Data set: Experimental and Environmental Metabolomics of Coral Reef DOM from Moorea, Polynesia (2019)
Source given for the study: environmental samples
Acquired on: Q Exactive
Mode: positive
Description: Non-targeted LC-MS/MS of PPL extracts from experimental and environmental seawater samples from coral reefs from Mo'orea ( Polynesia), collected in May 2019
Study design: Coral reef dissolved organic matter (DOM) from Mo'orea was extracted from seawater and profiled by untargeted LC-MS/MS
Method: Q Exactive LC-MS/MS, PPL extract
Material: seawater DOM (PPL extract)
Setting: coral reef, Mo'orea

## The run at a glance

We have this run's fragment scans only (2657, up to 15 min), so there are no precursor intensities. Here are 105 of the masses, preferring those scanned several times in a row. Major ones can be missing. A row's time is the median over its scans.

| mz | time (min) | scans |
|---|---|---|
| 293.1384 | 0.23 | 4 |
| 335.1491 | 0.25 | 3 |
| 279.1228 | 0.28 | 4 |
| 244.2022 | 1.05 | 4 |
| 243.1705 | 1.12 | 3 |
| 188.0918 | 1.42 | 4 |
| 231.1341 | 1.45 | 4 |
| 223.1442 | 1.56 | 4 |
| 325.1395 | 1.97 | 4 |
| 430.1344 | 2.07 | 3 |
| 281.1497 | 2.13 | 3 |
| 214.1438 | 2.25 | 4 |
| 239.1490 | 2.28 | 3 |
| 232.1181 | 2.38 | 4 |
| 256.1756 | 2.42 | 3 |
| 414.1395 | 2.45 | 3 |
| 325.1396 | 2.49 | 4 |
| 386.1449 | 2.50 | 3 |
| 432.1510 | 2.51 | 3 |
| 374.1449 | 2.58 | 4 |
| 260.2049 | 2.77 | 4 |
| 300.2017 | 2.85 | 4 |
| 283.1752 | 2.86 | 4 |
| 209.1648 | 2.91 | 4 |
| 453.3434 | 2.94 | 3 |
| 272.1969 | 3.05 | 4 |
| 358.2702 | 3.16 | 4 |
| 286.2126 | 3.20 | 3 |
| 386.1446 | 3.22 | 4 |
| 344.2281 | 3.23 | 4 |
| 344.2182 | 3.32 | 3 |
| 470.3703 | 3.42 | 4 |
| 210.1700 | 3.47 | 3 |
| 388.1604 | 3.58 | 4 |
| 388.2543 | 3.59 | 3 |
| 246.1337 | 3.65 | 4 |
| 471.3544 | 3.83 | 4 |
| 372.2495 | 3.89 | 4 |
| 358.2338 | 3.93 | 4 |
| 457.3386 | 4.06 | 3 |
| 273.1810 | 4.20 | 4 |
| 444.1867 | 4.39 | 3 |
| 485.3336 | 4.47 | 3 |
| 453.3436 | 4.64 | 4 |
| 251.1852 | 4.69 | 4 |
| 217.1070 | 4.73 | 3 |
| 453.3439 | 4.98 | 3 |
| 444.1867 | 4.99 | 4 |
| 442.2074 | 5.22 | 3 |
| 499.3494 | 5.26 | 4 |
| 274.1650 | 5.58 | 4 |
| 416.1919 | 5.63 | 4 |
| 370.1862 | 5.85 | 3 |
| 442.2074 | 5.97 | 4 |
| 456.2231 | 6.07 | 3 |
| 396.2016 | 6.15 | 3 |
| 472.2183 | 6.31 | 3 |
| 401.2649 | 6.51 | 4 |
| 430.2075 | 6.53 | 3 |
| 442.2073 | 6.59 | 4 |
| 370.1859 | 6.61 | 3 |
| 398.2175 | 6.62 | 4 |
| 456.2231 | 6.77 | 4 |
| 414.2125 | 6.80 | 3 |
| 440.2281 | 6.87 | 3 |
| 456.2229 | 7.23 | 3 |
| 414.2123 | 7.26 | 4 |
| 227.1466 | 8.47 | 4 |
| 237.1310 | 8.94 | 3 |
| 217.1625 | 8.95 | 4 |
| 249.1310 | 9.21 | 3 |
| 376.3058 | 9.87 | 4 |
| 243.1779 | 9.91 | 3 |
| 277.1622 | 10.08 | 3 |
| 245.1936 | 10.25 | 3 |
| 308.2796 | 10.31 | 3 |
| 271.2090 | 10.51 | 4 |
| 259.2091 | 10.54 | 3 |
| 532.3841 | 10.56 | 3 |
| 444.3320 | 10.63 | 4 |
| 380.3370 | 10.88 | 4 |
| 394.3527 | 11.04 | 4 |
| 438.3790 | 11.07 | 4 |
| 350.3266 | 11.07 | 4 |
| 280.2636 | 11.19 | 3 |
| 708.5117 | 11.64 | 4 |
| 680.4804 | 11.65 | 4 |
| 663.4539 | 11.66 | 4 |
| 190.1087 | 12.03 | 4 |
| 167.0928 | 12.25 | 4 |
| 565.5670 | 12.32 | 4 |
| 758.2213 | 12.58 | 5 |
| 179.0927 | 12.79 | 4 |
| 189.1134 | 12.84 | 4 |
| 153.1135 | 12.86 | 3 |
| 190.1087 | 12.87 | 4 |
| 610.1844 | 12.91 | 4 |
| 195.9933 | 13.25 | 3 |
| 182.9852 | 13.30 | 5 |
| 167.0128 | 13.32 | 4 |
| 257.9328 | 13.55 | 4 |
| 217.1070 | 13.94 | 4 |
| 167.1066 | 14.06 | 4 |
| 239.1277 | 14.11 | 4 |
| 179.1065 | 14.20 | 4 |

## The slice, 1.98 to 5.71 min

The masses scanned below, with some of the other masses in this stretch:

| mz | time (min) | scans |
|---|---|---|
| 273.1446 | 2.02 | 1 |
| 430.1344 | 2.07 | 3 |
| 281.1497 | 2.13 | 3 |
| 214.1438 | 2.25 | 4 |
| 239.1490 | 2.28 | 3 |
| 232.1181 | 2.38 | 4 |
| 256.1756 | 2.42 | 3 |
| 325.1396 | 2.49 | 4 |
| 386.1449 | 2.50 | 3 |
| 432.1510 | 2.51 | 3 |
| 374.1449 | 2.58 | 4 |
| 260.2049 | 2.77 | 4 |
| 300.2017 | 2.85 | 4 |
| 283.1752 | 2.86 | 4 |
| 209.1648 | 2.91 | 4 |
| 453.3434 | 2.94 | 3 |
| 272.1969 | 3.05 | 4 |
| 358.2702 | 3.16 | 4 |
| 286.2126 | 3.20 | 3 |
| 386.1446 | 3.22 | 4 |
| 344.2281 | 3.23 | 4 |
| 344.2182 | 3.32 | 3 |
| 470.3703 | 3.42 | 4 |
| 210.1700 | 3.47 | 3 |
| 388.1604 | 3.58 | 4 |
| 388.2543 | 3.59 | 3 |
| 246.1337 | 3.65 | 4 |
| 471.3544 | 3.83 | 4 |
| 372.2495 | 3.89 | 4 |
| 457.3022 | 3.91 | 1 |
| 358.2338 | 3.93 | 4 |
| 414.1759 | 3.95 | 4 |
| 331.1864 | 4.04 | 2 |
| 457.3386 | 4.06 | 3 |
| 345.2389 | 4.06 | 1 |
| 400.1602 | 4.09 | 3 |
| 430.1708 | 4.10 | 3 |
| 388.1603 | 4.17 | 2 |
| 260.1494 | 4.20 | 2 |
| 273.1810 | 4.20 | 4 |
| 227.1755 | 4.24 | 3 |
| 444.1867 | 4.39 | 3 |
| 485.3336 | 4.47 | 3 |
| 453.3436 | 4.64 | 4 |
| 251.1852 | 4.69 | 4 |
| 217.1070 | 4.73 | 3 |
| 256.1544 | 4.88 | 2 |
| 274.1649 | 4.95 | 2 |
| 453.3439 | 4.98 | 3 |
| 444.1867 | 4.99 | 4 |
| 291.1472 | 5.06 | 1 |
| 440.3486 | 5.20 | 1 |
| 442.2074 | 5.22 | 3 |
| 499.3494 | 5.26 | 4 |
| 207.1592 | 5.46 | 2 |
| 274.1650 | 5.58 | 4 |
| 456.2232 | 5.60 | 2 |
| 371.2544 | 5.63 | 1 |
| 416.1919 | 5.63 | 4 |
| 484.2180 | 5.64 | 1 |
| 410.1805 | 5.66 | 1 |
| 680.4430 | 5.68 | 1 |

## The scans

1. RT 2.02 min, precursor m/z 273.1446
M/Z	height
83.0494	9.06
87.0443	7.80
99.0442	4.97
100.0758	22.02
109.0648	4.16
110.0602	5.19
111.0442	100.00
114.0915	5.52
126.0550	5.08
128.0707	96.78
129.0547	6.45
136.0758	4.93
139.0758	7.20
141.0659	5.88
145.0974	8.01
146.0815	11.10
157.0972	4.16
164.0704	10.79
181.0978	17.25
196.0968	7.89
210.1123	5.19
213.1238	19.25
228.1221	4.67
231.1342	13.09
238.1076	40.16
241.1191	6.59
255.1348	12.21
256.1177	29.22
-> C12H21N2O5+; most likely C12H20N2O5 as [M+H]+. No structure assigned.
Peak assignments:
- 256.1177 C12H18NO5+ (NH3 lost)
- 255.1348 C12H19N2O4+ (H2O lost)
- 241.1191 C11H17N2O4+ (CH4O lost)
- 238.1076 C12H16NO4+ (H2O + NH3 lost)
- 231.1342 C10H19N2O4+ (C2H2O lost)
- 213.1238 C10H17N2O3+ (C2H4O2 lost)
- 210.1123 C11H16NO3+ (CH5NO2 lost)
- 196.0968 C10H14NO3+ (C2H7NO2 lost)
- 181.0978 C9H13N2O2+ (C3H8O3 lost)
- 164.0704 C9H10NO2+
- 157.0972 C7H13N2O2+
- 146.0815 C6H12NO3+
- 145.0974 C6H13N2O2+
- 141.0659 C6H9N2O2+
- 139.0758 C8H11O2+
- 136.0758 C8H10NO+
- 129.0547 C6H9O3+
- 128.0707 C6H10NO2+
- 126.0550 C6H8NO2+
- 114.0915 C6H12NO+
- 111.0442 C6H7O2+
- 110.0602 C6H8NO+
- 109.0648 C7H9O+
- 100.0758 C5H10NO+
- 99.0442 C5H7O2+
- 87.0443 C4H7O2+
- 83.0494 C5H7O+

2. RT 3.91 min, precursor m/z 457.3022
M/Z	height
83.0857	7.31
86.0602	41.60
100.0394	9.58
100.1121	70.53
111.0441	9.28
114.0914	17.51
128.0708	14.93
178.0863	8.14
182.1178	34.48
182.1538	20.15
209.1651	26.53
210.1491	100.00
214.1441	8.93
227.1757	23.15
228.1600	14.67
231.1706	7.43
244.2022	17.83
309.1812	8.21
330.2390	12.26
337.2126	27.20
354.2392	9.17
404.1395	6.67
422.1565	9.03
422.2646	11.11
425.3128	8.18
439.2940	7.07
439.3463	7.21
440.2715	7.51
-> C22H41N4O6+; most likely C22H40N4O6 as [M+H]+. No structure assigned.
Candidates for C22H40N4O6 [M+H]+, with the chance of each:
- 16% NC(=O)CCCCC(=O)NCCCCCCNC(=O)CCCCC(=O)NCCCC(=O)O (in silico)
- 84% not listed
Peak assignments:
- 422.2646 C22H36N3O5+ (H2O + NH3 lost)
- 354.2392 C18H32N3O4+
- 337.2126 C18H29N2O4+
- 330.2390 C16H32N3O4+
- 309.1812 C16H25N2O4+
- 244.2022 C12H26N3O2+
- 231.1706 C11H23N2O3+
- 228.1600 C12H22NO3+
- 227.1757 C12H23N2O2+
- 214.1441 C11H20NO3+
- 210.1491 C12H20NO2+
- 209.1651 C12H21N2O+
- 182.1538 C11H20NO+
- 182.1178 C10H16NO2+
- 178.0863 C10H12NO2+
- 128.0708 C6H10NO2+
- 114.0914 C6H12NO+
- 111.0441 C6H7O2+
- 100.1121 C6H14N+
- 100.0394 C4H6NO2+
- 86.0602 C4H8NO+
- 83.0857 C6H11+

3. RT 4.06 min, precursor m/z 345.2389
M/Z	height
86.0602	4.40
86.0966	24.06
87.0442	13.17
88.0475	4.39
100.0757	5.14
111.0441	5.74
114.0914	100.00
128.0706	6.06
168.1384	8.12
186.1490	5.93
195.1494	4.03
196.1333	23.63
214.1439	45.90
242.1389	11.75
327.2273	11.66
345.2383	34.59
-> C17H33N2O5+; most likely C17H32N2O5 as [M+H]+. No structure assigned.
Peak assignments:
- 345.2383 C17H33N2O5+ (precursor)
- 327.2273 C17H31N2O4+ (H2O lost)
- 242.1389 C12H20NO4+
- 214.1439 C11H20NO3+
- 196.1333 C11H18NO2+
- 195.1494 C11H19N2O+
- 186.1490 C10H20NO2+
- 168.1384 C10H18NO+
- 128.0706 C6H10NO2+
- 114.0914 C6H12NO+
- 111.0441 C6H7O2+
- 100.0757 C5H10NO+
- 87.0442 C4H7O2+
- 86.0966 C5H12N+
- 86.0602 C4H8NO+

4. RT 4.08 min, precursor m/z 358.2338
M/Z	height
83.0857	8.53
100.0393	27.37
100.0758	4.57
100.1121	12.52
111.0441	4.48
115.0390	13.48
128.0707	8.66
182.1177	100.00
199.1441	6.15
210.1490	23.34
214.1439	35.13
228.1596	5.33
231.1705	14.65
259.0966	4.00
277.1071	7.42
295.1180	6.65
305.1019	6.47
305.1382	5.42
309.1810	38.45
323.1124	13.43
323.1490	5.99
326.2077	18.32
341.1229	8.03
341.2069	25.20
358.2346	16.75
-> C17H32N3O5+; most likely C17H31N3O5 as [M+H]+. No structure assigned.
Peak assignments:
- 358.2346 C17H32N3O5+ (precursor)
- 341.2069 C17H29N2O5+ (NH3 lost)
- 326.2077 C16H28N3O4+ (CH4O lost)
- 309.1810 C16H25N2O4+
- 231.1705 C11H23N2O3+
- 228.1596 C12H22NO3+
- 214.1439 C11H20NO3+
- 210.1490 C12H20NO2+
- 199.1441 C10H19N2O2+
- 182.1177 C10H16NO2+
- 128.0707 C6H10NO2+
- 115.0390 C5H7O3+
- 111.0441 C6H7O2+
- 100.1121 C6H14N+
- 100.0758 C5H10NO+
- 100.0393 C4H6NO2+
- 83.0857 C6H11+

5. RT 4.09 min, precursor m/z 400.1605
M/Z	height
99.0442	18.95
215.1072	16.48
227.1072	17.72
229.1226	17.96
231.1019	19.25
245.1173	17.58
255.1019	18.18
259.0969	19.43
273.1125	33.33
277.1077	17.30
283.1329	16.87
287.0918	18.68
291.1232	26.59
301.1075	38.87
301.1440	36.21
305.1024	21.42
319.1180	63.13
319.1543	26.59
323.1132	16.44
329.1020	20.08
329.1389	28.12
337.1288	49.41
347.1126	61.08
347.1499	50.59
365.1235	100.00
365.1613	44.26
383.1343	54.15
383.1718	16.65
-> Ion formula C18H26NO9+; adduct and structure open.
Peak assignments:
- 383.1343 C18H23O9+ (NH3 lost)
- 365.1235 C18H21O8+ (H2O + NH3 lost)
- 347.1126 C18H19O7+ (2 H2O + NH3 lost)
- 337.1288 C17H21O7+ (CH5NO2 lost)
- 329.1020 C18H17O6+
- 323.1132 C16H19O7+ (C2H7NO2 lost)
- 319.1180 C17H19O6+
- 305.1024 C16H17O6+
- 301.1075 C17H17O5+
- 291.1232 C16H19O5+
- 287.0918 C16H15O5+
- 277.1077 C15H17O5+
- 273.1125 C16H17O4+
- 259.0969 C15H15O4+
- 255.1019 C16H15O3+
- 245.1173 C15H17O3+
- 231.1019 C14H15O3+
- 229.1226 C15H17O2+
- 227.1072 C15H15O2+
- 215.1072 C14H15O2+
- 99.0442 C5H7O2+

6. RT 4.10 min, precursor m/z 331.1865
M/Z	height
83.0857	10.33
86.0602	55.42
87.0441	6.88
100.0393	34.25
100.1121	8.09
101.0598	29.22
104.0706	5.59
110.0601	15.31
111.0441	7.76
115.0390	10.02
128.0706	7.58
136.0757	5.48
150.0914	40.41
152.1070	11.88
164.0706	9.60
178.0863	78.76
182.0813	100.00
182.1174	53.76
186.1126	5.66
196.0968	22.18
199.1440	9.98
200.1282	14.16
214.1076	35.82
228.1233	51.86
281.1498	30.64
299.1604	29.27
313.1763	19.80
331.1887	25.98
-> C15H27N2O6+; most likely C15H26N2O6 as [M+H]+. No structure assigned.
Peak assignments:
- 331.1887 C15H27N2O6+ (precursor)
- 313.1763 C15H25N2O5+ (H2O lost)
- 299.1604 C14H23N2O5+ (CH4O lost)
- 281.1498 C14H21N2O4+
- 228.1233 C11H18NO4+
- 214.1076 C10H16NO4+
- 200.1282 C10H18NO3+
- 199.1440 C10H19N2O2+
- 196.0968 C10H14NO3+
- 186.1126 C9H16NO3+
- 182.1174 C10H16NO2+
- 182.0813 C9H12NO3+
- 178.0863 C10H12NO2+
- 164.0706 C9H10NO2+
- 152.1070 C9H14NO+
- 150.0914 C9H12NO+
- 136.0757 C8H10NO+
- 128.0706 C6H10NO2+
- 115.0390 C5H7O3+
- 111.0441 C6H7O2+
- 110.0601 C6H8NO+
- 104.0706 C4H10NO2+
- 101.0598 C5H9O2+
- 100.1121 C6H14N+
- 100.0393 C4H6NO2+
- 87.0441 C4H7O2+
- 86.0602 C4H8NO+
- 83.0857 C6H11+

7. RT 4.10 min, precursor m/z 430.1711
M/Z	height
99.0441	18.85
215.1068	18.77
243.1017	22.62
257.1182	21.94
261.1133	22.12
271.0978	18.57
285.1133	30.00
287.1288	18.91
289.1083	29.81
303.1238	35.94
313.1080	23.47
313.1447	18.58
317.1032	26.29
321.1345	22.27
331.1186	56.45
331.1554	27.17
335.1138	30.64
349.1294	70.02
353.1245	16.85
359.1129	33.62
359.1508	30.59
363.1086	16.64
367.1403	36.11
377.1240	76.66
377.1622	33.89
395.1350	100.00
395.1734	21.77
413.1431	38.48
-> C19H28NO10+; most likely C19H24O10 as [M+NH4]+. No structure assigned.
Peak assignments:
- 413.1431 C19H25O10+ (NH3 lost)
- 395.1350 C19H23O9+ (H2O + NH3 lost)
- 377.1240 C19H21O8+ (2 H2O + NH3 lost)
- 363.1086 C18H19O8+
- 359.1129 C19H19O7+
- 349.1294 C18H21O7+
- 335.1138 C17H19O7+
- 331.1186 C18H19O6+
- 313.1080 C18H17O5+
- 303.1238 C17H19O5+
- 287.1288 C17H19O4+
- 285.1133 C17H17O4+
- 261.1133 C15H17O4+
- 257.1182 C16H17O3+
- 215.1068 C14H15O2+
- 99.0441 C5H7O2+

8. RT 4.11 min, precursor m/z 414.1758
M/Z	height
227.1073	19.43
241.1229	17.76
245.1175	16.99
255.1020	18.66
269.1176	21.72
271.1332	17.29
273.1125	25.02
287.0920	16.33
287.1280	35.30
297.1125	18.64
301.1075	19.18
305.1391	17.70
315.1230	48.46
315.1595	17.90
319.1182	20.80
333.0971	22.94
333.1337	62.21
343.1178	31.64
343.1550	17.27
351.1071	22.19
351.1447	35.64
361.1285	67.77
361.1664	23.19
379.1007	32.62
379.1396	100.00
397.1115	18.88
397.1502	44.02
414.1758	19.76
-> C19H28NO9+; most likely C19H24O9 as [M+NH4]+. No structure assigned.
Peak assignments:
- 414.1758 C19H28NO9+ (precursor)
- 397.1502 C19H25O9+ (NH3 lost)
- 379.1396 C19H23O8+ (H2O + NH3 lost)
- 361.1285 C19H21O7+ (2 H2O + NH3 lost)
- 351.1447 C18H23O7+ (CH5NO2 lost)
- 351.1071 C17H19O8+
- 343.1178 C19H19O6+
- 333.1337 C18H21O6+
- 333.0971 C17H17O7+
- 319.1182 C17H19O6+
- 315.1230 C18H19O5+
- 305.1391 C17H21O5+
- 301.1075 C17H17O5+
- 297.1125 C18H17O4+
- 287.1280 C17H19O4+
- 287.0920 C16H15O5+
- 273.1125 C16H17O4+
- 271.1332 C17H19O3+
- 269.1176 C17H17O3+
- 255.1020 C16H15O3+
- 245.1175 C15H17O3+
- 241.1229 C16H17O2+
- 227.1073 C15H15O2+

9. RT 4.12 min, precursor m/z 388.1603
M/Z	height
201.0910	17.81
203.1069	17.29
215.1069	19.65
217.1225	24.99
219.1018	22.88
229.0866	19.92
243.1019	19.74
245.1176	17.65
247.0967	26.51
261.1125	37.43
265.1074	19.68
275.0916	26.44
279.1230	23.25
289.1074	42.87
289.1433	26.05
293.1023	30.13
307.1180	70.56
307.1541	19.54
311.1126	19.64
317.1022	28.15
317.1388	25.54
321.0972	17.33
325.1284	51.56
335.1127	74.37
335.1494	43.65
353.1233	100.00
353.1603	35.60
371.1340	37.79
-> C17H26NO9+; most likely C17H22O9 as [M+NH4]+. No structure assigned.
Peak assignments:
- 371.1340 C17H23O9+ (NH3 lost)
- 353.1233 C17H21O8+ (H2O + NH3 lost)
- 335.1127 C17H19O7+ (2 H2O + NH3 lost)
- 325.1284 C16H21O7+ (CH5NO2 lost)
- 321.0972 C16H17O7+
- 317.1022 C17H17O6+
- 311.1126 C15H19O7+ (C2H7NO2 lost)
- 307.1180 C16H19O6+
- 293.1023 C15H17O6+
- 289.1074 C16H17O5+
- 279.1230 C15H19O5+
- 275.0916 C15H15O5+
- 265.1074 C14H17O5+
- 261.1125 C15H17O4+
- 247.0967 C14H15O4+
- 245.1176 C15H17O3+
- 243.1019 C15H15O3+
- 229.0866 C14H13O3+
- 219.1018 C13H15O3+
- 217.1225 C14H17O2+
- 215.1069 C14H15O2+
- 203.1069 C13H15O2+
- 201.0910 C13H13O2+

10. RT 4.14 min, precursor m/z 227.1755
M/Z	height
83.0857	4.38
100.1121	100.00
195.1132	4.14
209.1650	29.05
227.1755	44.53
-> Ion formula C12H23N2O2+; adduct and structure open.
Peak assignments:
- 227.1755 C12H23N2O2+ (precursor)
- 209.1650 C12H21N2O+ (H2O lost)
- 100.1121 C6H14N+
- 83.0857 C6H11+

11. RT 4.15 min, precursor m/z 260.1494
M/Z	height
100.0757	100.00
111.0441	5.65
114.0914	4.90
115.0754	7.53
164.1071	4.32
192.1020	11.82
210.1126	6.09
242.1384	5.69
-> C12H22NO5+; most likely C12H21NO5 as [M+H]+. No structure assigned.
Candidates for C12H21NO5 [M+H]+, with the chance of each:
- 11% O=C(O)CCCCCC(=O)NCCCCC(=O)O (in silico)
- 4% 6-(5-carboxypentylamino)-6-oxohexanoic acid, O=C(O)CCCCCNC(=O)CCCCC(=O)O
- 3% CC(C)C(NC(=O)CCCCCC(=O)O)C(=O)O (in silico)
- 82% not listed
Peak assignments:
- 242.1384 C12H20NO4+ (H2O lost)
- 210.1126 C11H16NO3+
- 192.1020 C11H14NO2+
- 164.1071 C10H14NO+
- 115.0754 C6H11O2+
- 114.0914 C6H12NO+
- 111.0441 C6H7O2+
- 100.0757 C5H10NO+

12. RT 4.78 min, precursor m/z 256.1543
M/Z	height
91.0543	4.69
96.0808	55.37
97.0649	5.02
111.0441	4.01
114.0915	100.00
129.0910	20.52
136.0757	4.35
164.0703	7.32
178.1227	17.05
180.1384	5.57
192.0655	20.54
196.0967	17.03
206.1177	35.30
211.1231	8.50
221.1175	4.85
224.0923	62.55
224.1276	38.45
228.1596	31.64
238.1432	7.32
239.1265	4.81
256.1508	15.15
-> Best ion formula, uncertain: C13H22NO4+.
Peak assignments:
- 238.1432 C13H20NO3+ (H2O lost)
- 228.1596 C12H22NO3+ (CO lost)
- 224.1276 C12H18NO3+ (CH4O lost)
- 221.1175 C13H17O3+ (H2O + NH3 lost)
- 206.1177 C12H16NO2+
- 196.0967 C10H14NO3+ (C3H8O lost)
- 180.1384 C11H18NO+ (C2H4O3 lost)
- 178.1227 C11H16NO+ (C2H6O3 lost)
- 136.0757 C8H10NO+
- 129.0910 C7H13O2+
- 114.0915 C6H12NO+
- 111.0441 C6H7O2+
- 97.0649 C6H9O+
- 96.0808 C6H10N+
- 91.0543 C7H7+

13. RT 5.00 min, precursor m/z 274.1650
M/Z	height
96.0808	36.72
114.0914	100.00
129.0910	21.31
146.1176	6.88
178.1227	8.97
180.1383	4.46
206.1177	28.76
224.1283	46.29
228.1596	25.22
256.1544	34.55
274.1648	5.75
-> Tentatively 6-[(6-methoxy-6-oxohexyl)amino]-6-oxohexanoic acid, COC(=O)CCCCCNC(=O)CCCCC(=O)O (C13H23NO5, [M+H]+).
Candidates for C13H23NO5 [M+H]+, with the chance of each:
- 67% 6-[(6-methoxy-6-oxohexyl)amino]-6-oxohexanoic acid, COC(=O)CCCCCNC(=O)CCCCC(=O)O
- 33% not listed
Peak assignments:
- 274.1648 C13H24NO5+ (precursor)
- 256.1544 C13H22NO4+ (H2O lost)
- 228.1596 C12H22NO3+ (CH2O2 lost)
- 224.1283 C12H18NO3+
- 206.1177 C12H16NO2+
- 180.1383 C11H18NO+ (C2H6O4 lost)
- 178.1227 C11H16NO+
- 146.1176 C7H16NO2+
- 129.0910 C7H13O2+
- 114.0914 C6H12NO+
- 96.0808 C6H10N+

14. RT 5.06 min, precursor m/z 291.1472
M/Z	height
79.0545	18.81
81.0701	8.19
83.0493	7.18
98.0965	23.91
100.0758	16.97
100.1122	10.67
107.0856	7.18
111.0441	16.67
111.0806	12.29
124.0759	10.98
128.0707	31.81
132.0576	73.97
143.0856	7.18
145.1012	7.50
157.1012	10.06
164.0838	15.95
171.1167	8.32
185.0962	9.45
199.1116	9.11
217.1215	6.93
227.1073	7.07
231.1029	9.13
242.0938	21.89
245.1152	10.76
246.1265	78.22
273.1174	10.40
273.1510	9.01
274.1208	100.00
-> C17H20N2NaO+; most likely C17H20N2O as [M+Na]+. No structure assigned. Another ion of the same compound would help confirm this.
Peak assignments:
- 274.1208 C17H17NNaO+ (NH3 lost)
- 199.1116 C14H15O+ (C3H5N2Na lost)
- 185.0962 C13H13O+
- 171.1167 C13H15+
- 157.1012 C12H13+
- 145.1012 C11H13+
- 143.0856 C11H11+
- 132.0576 C9H8O+•
- 124.0759 C7H10NO+
- 111.0806 C7H11O+
- 107.0856 C8H11+
- 100.1122 C6H14N+
- 100.0758 C5H10NO+
- 98.0965 C6H12N+
- 83.0493 C5H7O+
- 81.0701 C6H9+
- 79.0545 C6H7+

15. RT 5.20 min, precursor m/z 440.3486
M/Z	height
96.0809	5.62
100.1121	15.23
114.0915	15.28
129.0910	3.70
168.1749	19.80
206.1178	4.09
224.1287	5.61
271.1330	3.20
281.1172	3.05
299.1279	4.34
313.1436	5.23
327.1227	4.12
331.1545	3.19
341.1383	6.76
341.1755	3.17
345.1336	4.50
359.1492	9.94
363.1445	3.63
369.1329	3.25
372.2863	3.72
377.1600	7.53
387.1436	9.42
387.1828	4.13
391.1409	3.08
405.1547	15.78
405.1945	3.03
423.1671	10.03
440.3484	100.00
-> Neutral losses: C5H8 to 372.2863. Low-mass fragments fit 168.1749 C11H22N+, 129.0910 C7H13O2+, 114.0915 C6H12NO+, 100.1121 C6H14N+, 96.0809 C6H10N+.

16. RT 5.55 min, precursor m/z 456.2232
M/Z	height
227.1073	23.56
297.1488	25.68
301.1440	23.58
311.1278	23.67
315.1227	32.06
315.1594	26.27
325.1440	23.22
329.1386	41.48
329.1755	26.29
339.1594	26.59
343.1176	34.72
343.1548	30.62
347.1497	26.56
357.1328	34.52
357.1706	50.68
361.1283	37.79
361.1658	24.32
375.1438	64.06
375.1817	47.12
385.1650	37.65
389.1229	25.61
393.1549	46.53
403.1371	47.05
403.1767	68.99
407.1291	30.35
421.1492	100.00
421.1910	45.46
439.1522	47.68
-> C22H34NO9+; most likely C22H30O9 as [M+NH4]+. No structure assigned.
Peak assignments:
- 403.1767 C22H27O7+ (2 H2O + NH3 lost)
- 393.1549 C20H25O8+
- 385.1650 C22H25O6+
- 375.1438 C20H23O7+
- 361.1658 C20H25O6+
- 361.1283 C19H21O7+
- 357.1706 C21H25O5+
- 357.1328 C20H21O6+
- 347.1497 C19H23O6+
- 343.1548 C20H23O5+
- 343.1176 C19H19O6+
- 339.1594 C21H23O4+
- 329.1755 C20H25O4+
- 329.1386 C19H21O5+
- 325.1440 C20H21O4+
- 315.1594 C19H23O4+
- 311.1278 C19H19O4+
- 297.1488 C19H21O3+
- 227.1073 C15H15O2+

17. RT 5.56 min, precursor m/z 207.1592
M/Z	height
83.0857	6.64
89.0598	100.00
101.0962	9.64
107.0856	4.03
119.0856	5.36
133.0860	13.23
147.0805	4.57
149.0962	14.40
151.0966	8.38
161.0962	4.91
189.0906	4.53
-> Likely Triethylene glycol monobutyl ether, CCCCOCCOCCOCCO or a close isomer (C10H22O4, [M+H]+). Likely class: Organooxygen compounds.
Candidates for C10H22O4 [M+H]+, with the chance of each:
- 18% Triethylene glycol monobutyl ether, CCCCOCCOCCOCCO
- 82% not listed
Peak assignments:
- 151.0966 C6H15O4+ (C4H8 lost)
- 133.0860 C6H13O3+ (C4H10O lost)
- 119.0856 C9H11+
- 107.0856 C8H11+
- 101.0962 C6H13O+
- 89.0598 C4H9O2+
- 83.0857 C6H11+

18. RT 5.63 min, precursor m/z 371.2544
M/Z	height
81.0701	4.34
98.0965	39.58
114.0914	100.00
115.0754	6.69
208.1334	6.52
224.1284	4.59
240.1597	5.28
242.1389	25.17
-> C19H35N2O5+; most likely C19H34N2O5 as [M+H]+. No structure assigned.
Peak assignments:
- 242.1389 C12H20NO4+
- 240.1597 C13H22NO3+
- 224.1284 C12H18NO3+
- 208.1334 C12H18NO2+
- 115.0754 C6H11O2+
- 114.0914 C6H12NO+
- 98.0965 C6H12N+
- 81.0701 C6H9+

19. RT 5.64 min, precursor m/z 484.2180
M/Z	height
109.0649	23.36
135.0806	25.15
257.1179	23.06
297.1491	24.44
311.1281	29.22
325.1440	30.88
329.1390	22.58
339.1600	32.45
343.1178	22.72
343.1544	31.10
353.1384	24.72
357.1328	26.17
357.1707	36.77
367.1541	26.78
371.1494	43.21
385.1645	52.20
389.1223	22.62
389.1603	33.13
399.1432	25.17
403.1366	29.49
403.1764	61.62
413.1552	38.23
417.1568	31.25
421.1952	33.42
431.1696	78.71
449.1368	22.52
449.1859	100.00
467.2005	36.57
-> Ion formula C23H34NO10+; adduct and structure open.
Peak assignments:
- 431.1696 C23H27O8+ (2 H2O + NH3 lost)
- 421.1952 C18H31NO10+•
- 403.1764 C22H27O7+
- 399.1432 C22H23O7+
- 389.1603 C21H25O7+
- 389.1223 C20H21O8+
- 385.1645 C22H25O6+
- 371.1494 C21H23O6+
- 367.1541 C22H23O5+
- 357.1707 C21H25O5+
- 357.1328 C20H21O6+
- 353.1384 C21H21O5+
- 343.1544 C20H23O5+
- 339.1600 C21H23O4+
- 325.1440 C20H21O4+
- 257.1179 C16H17O3+
- 135.0806 C9H11O+
- 109.0649 C7H9O+

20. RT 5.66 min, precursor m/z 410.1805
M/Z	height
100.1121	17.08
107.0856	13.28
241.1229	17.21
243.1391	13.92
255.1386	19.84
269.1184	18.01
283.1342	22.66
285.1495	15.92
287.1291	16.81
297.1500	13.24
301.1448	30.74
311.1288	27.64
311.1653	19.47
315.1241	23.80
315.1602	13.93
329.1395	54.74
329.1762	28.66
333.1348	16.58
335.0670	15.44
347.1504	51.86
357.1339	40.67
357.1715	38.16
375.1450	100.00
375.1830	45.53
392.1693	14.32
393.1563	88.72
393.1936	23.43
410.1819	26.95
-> C20H28NO8+; most likely C20H24O8 as [M+NH4]+. No structure assigned.

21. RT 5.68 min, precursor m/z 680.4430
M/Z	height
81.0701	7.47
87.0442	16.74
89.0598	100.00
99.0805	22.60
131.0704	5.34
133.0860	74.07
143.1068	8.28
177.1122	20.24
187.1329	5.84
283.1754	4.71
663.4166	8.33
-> Tentatively OCCOCCOCCOCCOCCOCCOCCCCOCCOCCOCCOCCOCCOCCOCCO or a related isomer (C30H62O15, [M+NH4]+).
Peak assignments:
- 663.4166 C30H63O15+ (NH3 lost)
- 283.1754 C12H27O7+
- 187.1329 C10H19O3+
- 177.1122 C8H17O4+
- 143.1068 C8H15O2+
- 133.0860 C6H13O3+
- 131.0704 C6H11O3+
- 99.0805 C6H11O+
- 89.0598 C4H9O2+
- 87.0442 C4H7O2+
- 81.0701 C6H9+

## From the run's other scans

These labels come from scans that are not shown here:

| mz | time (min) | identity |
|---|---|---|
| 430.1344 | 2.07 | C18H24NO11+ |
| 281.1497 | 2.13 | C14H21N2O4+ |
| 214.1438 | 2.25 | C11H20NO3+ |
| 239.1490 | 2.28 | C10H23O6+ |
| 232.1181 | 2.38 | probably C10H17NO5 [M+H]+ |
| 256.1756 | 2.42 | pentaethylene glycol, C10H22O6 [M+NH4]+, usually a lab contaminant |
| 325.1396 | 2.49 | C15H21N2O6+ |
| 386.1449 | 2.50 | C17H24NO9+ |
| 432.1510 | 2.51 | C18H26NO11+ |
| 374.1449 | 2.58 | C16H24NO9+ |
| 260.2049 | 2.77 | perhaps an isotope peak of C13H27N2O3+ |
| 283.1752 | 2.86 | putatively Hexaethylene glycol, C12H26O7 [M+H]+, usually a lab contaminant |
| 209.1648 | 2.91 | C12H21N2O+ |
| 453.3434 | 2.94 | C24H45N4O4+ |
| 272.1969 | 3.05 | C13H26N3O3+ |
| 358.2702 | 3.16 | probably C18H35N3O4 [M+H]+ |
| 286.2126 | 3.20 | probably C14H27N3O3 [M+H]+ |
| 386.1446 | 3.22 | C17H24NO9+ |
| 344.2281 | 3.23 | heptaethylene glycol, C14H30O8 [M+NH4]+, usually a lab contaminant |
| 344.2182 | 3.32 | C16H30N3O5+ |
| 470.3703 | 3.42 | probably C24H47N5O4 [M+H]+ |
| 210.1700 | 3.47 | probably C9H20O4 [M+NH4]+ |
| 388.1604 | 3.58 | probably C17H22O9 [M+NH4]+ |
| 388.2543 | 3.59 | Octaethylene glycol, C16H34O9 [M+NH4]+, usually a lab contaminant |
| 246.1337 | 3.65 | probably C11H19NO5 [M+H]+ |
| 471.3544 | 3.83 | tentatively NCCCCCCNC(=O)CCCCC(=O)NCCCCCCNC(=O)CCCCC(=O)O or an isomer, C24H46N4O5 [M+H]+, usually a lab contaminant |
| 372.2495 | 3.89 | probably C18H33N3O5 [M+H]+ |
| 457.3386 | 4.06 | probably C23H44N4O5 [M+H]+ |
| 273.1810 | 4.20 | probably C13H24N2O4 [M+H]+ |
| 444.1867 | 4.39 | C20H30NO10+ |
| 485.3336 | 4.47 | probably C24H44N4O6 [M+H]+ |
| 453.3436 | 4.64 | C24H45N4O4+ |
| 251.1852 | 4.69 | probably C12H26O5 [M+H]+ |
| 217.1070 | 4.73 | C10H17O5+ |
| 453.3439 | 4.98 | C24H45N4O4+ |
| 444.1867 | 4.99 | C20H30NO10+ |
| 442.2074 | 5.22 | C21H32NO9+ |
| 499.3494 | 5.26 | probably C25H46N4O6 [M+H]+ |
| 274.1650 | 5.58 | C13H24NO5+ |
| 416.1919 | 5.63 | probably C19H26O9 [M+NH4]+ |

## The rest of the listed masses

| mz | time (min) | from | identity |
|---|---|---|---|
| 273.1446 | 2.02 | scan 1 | probably C12H20N2O5 [M+H]+ |
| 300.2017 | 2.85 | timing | probably [M+NH4]+ of the molecule that gives 283.1752 (putatively Hexaethylene glycol), usually a lab contaminant |
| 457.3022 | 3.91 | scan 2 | probably C22H40N4O6 [M+H]+ |
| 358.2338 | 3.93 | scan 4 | probably C17H31N3O5 [M+H]+ |
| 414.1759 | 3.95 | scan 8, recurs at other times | probably C19H24O9 [M+NH4]+ (perhaps background, or a peak's tail) |
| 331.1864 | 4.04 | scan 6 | probably C15H26N2O6 [M+H]+ |
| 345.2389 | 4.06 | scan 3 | probably C17H32N2O5 [M+H]+ |
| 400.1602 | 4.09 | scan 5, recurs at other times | C18H26NO9+ (perhaps background, or a peak's tail) |
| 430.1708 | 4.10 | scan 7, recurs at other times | probably C19H24O10 [M+NH4]+ (perhaps background, or a peak's tail) |
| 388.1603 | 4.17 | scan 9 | probably C17H22O9 [M+NH4]+ |
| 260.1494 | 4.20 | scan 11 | probably C12H21NO5 [M+H]+ |
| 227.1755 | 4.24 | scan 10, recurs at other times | C12H23N2O2+ (perhaps background, or a peak's tail) |
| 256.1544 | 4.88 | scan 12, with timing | probably [M+H-H2O]+ of the molecule that gives 274.1649 (C13H23NO5), usually a lab contaminant |
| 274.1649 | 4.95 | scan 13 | tentatively 6-[(6-methoxy-6-oxohexyl)amino]-6-oxohexanoic acid, C13H23NO5 [M+H]+, usually a lab contaminant |
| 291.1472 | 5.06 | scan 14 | probably C17H20N2O [M+Na]+ |
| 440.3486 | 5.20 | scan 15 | no label |
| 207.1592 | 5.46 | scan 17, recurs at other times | likely Triethylene glycol monobutyl ether or an isomer, C10H22O4 [M+H]+, usually a lab contaminant (perhaps background, or a peak's tail) |
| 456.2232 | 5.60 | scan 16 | probably C22H30O9 [M+NH4]+ |
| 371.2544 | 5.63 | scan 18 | probably C19H34N2O5 [M+H]+ |
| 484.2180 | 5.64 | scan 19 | C23H34NO10+ |
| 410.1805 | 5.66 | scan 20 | probably C20H24O8 [M+NH4]+ |
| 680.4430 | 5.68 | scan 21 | tentatively OCCOCCOCCOCCOCCOCCOCCCCOCCOCCOCCOCCOCCOCCOCCO or an isomer, C30H62O15 [M+NH4]+, usually a lab contaminant |

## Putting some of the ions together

- At 2.86 min, 2 masses probably come from one molecule, putatively Hexaethylene glycol (C12H26O7), usually a lab contaminant: 283.1752 [M+H]+ and 300.2017 [M+NH4]+.
- At 4.95 min, 2 masses probably come from one molecule, tentatively 6-[(6-methoxy-6-oxohexyl)amino]-6-oxohexanoic acid (C13H23NO5), usually a lab contaminant: 274.1649 [M+H]+ and 256.1544 [M+H-H2O]+.